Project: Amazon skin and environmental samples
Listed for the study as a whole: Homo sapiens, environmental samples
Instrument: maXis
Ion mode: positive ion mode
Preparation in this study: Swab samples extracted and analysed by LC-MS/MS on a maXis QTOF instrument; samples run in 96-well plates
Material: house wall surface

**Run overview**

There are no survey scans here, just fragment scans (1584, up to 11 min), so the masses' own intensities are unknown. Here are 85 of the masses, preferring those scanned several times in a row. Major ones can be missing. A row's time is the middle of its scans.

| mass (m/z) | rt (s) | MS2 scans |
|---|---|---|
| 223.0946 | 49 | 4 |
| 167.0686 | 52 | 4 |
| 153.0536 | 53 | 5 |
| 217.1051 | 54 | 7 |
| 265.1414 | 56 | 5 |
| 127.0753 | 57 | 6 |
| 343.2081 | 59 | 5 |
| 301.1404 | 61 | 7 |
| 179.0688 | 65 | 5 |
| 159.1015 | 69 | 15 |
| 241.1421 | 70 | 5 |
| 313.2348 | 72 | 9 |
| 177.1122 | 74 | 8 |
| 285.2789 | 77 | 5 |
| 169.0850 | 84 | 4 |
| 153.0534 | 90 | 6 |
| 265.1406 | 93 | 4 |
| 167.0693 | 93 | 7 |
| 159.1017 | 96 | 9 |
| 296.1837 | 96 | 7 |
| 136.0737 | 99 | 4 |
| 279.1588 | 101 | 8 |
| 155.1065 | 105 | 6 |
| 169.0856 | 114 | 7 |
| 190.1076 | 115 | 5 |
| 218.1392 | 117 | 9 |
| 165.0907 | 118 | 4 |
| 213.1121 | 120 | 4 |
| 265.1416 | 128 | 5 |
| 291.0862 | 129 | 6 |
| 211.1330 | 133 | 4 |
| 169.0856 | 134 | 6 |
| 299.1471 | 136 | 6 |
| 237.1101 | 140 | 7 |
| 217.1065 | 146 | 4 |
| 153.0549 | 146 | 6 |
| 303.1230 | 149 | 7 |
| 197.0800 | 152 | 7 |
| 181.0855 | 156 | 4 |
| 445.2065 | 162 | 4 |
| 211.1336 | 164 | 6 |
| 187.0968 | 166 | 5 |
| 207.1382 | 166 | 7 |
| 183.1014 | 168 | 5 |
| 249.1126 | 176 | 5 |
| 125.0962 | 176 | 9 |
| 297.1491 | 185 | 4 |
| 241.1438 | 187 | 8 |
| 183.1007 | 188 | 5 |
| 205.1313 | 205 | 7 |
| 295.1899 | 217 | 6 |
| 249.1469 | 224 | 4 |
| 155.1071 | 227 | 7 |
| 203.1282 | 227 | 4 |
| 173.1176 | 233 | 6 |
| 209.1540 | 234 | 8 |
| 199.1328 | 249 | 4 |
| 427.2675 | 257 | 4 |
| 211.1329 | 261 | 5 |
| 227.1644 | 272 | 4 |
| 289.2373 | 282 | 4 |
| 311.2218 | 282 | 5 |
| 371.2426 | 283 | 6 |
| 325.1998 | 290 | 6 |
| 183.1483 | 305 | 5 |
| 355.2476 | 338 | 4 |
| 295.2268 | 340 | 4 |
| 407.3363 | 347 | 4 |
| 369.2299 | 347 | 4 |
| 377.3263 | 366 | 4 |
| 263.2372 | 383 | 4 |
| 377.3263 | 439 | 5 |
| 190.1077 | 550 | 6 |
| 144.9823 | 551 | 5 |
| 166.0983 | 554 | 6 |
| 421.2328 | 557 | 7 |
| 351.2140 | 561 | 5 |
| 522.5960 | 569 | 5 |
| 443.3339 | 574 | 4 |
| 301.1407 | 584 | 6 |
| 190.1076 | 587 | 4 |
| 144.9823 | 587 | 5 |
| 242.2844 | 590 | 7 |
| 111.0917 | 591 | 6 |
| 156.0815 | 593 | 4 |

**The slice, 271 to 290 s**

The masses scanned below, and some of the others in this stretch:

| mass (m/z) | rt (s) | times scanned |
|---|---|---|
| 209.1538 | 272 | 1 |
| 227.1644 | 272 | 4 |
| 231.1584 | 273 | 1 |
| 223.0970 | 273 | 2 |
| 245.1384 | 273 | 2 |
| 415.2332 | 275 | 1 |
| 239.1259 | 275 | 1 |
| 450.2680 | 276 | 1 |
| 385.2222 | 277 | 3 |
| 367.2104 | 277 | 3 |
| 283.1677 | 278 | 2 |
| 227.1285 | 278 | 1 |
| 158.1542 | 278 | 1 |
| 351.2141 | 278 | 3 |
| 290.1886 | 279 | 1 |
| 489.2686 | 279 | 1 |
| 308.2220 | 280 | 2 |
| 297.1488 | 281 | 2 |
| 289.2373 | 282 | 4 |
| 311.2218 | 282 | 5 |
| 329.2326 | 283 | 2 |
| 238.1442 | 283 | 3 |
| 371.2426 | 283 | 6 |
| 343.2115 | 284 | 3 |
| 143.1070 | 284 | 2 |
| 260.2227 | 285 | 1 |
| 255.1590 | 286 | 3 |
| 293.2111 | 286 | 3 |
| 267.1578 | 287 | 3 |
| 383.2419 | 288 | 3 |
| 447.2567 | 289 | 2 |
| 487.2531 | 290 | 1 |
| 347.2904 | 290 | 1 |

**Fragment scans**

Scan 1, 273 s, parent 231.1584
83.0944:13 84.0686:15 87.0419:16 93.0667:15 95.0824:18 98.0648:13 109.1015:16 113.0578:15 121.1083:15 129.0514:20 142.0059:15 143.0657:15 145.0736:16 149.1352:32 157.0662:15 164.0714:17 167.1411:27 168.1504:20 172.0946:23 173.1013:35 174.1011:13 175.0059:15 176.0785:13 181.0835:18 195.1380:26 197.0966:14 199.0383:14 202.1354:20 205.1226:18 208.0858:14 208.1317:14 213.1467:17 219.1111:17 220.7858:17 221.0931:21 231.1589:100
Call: Ion formula C12H23O4+; adduct and structure open. A better scan would help confirm this. Much of the strong signal is not assigned to this ion.

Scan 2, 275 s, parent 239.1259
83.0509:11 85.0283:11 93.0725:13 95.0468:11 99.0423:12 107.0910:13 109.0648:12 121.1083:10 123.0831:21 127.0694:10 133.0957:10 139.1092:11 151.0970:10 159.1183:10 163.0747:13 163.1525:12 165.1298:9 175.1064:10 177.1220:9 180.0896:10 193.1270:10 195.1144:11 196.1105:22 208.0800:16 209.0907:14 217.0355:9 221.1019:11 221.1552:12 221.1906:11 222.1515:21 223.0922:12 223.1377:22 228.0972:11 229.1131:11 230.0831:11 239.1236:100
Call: Ion formula probably C11H20NaO4+. Another ion of the same compound would help confirm this. Much of the strong signal is not assigned to this ion.

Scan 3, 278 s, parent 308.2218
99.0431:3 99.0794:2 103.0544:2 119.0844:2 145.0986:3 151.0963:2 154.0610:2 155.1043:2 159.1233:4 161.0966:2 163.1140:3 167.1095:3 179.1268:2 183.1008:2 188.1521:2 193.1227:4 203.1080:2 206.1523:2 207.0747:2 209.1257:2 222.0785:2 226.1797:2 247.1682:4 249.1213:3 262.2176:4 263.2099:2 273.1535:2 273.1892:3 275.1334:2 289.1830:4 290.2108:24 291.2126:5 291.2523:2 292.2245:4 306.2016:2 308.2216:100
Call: Likely formula C18H29NO3 ([M+H]+, ion C18H30NO3+). (p = 0.82).
Candidates for C18H29NO3 [M+H]+, with the chance of each: O=C(O)CC1(CN2CC3(CCCCC3)CC2=O)CCCCC1 (37%); something else (63%)
Peaks: 308.2216 precursor; 290.2108 C18H28NO2+ (loss of H2O); 262.2176 C17H28NO+ (loss of CH2O2); 247.1682 C16H23O2+ (loss of C2H7NO); 226.1797 C13H24NO2+ (loss of C5H6O); 193.1227 C12H17O2+; 183.1008 C10H15O3+; 161.0966 C11H13O+; 103.0544 C8H7+; 99.0431 C5H7O2+

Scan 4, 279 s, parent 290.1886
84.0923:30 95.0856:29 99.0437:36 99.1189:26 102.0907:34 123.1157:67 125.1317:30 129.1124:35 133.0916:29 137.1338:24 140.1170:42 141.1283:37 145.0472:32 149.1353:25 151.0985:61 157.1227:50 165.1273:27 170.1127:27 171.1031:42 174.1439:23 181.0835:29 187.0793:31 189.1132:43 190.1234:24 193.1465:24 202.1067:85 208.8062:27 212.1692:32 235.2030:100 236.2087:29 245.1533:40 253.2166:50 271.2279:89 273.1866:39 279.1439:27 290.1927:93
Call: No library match. No confident formula. Fragments with one fitting formula: 157.1227 C9H17O2+, 141.1283 C9H17O+, 125.1317 C9H17+, 95.0856 C7H11+.

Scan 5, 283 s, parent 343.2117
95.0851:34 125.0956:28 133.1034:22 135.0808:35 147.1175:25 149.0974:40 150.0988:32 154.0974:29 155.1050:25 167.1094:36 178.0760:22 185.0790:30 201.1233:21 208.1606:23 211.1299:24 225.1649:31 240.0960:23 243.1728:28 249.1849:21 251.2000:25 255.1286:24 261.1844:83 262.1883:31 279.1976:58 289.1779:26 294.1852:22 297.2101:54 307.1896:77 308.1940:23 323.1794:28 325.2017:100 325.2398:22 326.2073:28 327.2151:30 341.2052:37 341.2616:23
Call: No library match. Ranked ion formulas (unconfirmed): C18H31O6+, score 0.92. If C18H31O6+: peaks explained: 325.2017 C18H29O5+, 307.1896 C18H27O4+, 289.1779 C18H25O3+, 261.1844 C17H25O2+, 251.2000 C16H27O2+, 249.1849 C16H25O2+, 243.1728 C17H23O+, 225.1649 C17H21+, 147.1175 C11H15+, 135.0808 C9H11O+, 125.0956 C8H13O+, 95.0851 C7H11+. Precursor loses H2O to 325.2017, 2 H2O to 307.1896.

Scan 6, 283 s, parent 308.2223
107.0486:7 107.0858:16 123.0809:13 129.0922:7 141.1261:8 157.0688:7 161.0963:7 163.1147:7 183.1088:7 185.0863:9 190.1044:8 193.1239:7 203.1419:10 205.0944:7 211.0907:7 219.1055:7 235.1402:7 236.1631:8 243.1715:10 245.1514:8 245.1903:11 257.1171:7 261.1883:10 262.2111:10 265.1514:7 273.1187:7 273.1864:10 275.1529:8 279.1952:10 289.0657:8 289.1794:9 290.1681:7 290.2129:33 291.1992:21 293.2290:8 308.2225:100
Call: Ion formula C18H30NO3+; adduct and structure open.

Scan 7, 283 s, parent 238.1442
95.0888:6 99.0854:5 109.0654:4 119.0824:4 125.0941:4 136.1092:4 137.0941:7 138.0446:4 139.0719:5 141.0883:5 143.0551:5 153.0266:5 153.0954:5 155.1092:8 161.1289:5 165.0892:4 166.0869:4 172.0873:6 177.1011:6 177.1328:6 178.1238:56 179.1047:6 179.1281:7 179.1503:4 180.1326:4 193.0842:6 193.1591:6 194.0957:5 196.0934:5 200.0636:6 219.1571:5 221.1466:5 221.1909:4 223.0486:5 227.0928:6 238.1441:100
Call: Ion formula C13H20NO3+; adduct and structure open.

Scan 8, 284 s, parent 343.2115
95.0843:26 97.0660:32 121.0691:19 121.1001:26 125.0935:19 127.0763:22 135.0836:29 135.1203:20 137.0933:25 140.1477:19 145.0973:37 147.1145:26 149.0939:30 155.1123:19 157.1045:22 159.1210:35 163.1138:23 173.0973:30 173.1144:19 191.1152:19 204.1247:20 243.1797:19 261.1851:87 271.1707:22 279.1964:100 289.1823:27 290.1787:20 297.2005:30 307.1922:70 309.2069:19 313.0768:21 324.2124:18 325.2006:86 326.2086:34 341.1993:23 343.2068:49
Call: Ion formula C18H31O6+; adduct and structure open. Another ion of the same compound would help confirm this.

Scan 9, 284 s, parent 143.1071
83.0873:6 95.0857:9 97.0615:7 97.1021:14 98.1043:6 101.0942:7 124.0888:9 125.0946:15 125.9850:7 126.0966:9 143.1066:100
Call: Likely formula C8H14O2 ([M+H]+, ion C8H15O2+).

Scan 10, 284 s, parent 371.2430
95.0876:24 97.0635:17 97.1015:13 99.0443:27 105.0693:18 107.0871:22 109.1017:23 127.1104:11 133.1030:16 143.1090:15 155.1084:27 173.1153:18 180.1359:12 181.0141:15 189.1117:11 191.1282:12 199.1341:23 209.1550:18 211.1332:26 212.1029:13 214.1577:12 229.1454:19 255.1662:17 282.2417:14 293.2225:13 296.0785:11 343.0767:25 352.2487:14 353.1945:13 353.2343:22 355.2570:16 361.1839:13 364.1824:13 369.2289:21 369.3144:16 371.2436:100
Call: Ion formula probably C20H35O6+.

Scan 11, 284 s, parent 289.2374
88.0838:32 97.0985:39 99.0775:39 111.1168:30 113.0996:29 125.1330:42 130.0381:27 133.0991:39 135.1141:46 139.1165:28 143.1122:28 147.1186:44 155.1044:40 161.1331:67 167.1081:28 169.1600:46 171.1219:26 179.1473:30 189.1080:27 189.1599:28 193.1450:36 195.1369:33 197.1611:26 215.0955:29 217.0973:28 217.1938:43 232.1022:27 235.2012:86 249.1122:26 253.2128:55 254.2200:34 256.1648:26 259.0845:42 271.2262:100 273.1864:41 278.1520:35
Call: Likely formula C16H32O4 ([M+H]+, ion C16H33O4+). Much of the strong signal is not assigned to this ion.

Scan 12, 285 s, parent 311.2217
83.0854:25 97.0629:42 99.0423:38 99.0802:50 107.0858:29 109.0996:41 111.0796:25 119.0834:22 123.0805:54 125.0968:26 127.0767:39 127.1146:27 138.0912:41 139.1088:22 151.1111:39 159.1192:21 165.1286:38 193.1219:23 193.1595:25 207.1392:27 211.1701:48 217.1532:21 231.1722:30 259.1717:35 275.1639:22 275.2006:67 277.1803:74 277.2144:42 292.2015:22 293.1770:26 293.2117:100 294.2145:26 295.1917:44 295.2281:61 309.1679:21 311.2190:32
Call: Ion formula C18H31O4+; adduct and structure open.

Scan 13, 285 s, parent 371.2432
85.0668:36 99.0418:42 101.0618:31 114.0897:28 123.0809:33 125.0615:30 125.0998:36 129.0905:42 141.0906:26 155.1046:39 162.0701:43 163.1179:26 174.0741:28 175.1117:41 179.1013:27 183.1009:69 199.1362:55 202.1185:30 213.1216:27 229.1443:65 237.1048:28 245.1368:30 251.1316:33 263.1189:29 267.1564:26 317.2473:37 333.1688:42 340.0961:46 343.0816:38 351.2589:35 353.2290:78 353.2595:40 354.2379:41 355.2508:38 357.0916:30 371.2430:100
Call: Ion formula probably C20H35O6+. Much of the strong signal is not assigned to this ion.

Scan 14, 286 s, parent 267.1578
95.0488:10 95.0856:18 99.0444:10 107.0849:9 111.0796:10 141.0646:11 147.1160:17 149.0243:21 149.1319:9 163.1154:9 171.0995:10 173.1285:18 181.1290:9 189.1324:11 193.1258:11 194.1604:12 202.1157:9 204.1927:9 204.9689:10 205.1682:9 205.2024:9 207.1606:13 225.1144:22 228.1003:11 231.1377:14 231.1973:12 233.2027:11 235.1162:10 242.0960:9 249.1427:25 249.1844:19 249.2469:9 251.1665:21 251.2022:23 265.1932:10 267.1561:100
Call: Ion formula probably C13H24NaO4+. A better scan would help confirm this.

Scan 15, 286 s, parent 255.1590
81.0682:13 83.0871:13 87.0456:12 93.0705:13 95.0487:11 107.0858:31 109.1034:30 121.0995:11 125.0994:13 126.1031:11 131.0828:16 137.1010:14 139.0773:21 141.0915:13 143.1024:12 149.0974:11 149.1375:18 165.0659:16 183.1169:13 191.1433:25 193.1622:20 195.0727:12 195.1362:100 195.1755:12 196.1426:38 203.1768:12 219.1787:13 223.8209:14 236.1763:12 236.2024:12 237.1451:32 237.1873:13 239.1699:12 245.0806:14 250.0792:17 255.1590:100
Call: Ion formula probably C14H23O4+. Much of the strong signal is not assigned to this ion.

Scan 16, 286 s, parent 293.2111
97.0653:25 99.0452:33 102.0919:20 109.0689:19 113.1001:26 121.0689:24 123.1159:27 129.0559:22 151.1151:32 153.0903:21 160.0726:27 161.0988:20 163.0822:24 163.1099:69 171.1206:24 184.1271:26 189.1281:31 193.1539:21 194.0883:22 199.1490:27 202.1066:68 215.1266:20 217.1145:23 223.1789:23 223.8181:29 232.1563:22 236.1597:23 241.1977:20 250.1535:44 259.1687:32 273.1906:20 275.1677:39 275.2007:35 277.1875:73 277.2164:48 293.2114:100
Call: Ion formula probably C18H29O3+. Much of the strong signal is not assigned to this ion.

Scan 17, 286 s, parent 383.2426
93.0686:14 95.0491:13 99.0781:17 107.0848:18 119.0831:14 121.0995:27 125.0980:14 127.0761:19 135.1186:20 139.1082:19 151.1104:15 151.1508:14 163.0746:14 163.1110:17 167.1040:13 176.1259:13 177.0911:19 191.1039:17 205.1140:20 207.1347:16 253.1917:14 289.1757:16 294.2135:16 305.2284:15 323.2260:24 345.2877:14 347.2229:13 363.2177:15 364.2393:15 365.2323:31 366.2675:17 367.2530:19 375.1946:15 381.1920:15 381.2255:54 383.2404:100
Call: Ion formula probably C21H35O6+. Much of the strong signal is not assigned to this ion.

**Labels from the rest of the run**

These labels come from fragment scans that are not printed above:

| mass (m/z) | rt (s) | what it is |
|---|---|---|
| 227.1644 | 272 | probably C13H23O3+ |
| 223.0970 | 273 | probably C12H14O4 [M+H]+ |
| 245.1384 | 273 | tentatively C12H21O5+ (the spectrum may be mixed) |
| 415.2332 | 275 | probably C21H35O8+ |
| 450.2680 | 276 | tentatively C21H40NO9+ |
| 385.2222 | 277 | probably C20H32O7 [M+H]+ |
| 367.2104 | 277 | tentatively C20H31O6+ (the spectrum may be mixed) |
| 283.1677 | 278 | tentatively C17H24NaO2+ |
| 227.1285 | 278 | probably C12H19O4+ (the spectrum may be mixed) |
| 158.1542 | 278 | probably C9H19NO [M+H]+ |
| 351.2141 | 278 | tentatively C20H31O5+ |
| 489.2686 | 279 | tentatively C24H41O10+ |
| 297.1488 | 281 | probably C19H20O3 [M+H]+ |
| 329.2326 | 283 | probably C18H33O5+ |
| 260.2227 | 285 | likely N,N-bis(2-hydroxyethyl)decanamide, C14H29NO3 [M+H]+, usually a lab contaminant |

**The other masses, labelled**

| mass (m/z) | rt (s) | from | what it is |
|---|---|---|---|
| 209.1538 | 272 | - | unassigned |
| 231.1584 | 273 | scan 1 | probably C12H23O4+ (the spectrum may be mixed) |
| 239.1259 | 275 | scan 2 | tentatively C11H20NaO4+ (the spectrum may be mixed) |
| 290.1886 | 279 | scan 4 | unassigned |
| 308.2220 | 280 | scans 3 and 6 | probably C18H29NO3 [M+H]+ |
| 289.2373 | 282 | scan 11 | probably C16H32O4 [M+H]+ (the spectrum may be mixed) |
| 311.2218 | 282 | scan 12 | probably C18H31O4+ |
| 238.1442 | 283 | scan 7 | probably C13H20NO3+ |
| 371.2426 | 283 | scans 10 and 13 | tentatively C20H35O6+ |
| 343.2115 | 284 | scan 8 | probably C18H31O6+ |
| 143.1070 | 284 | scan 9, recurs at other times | probably C8H14O2 [M+H]+ (perhaps background, or a peak's tail) |
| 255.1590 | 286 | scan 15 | tentatively C14H23O4+ (the spectrum may be mixed) |
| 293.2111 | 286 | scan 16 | tentatively C18H29O3+ (the spectrum may be mixed) |
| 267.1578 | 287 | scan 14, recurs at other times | tentatively C13H24NaO4+ (perhaps background, or a peak's tail) |
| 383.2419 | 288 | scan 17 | tentatively C21H35O6+ (the spectrum may be mixed) |
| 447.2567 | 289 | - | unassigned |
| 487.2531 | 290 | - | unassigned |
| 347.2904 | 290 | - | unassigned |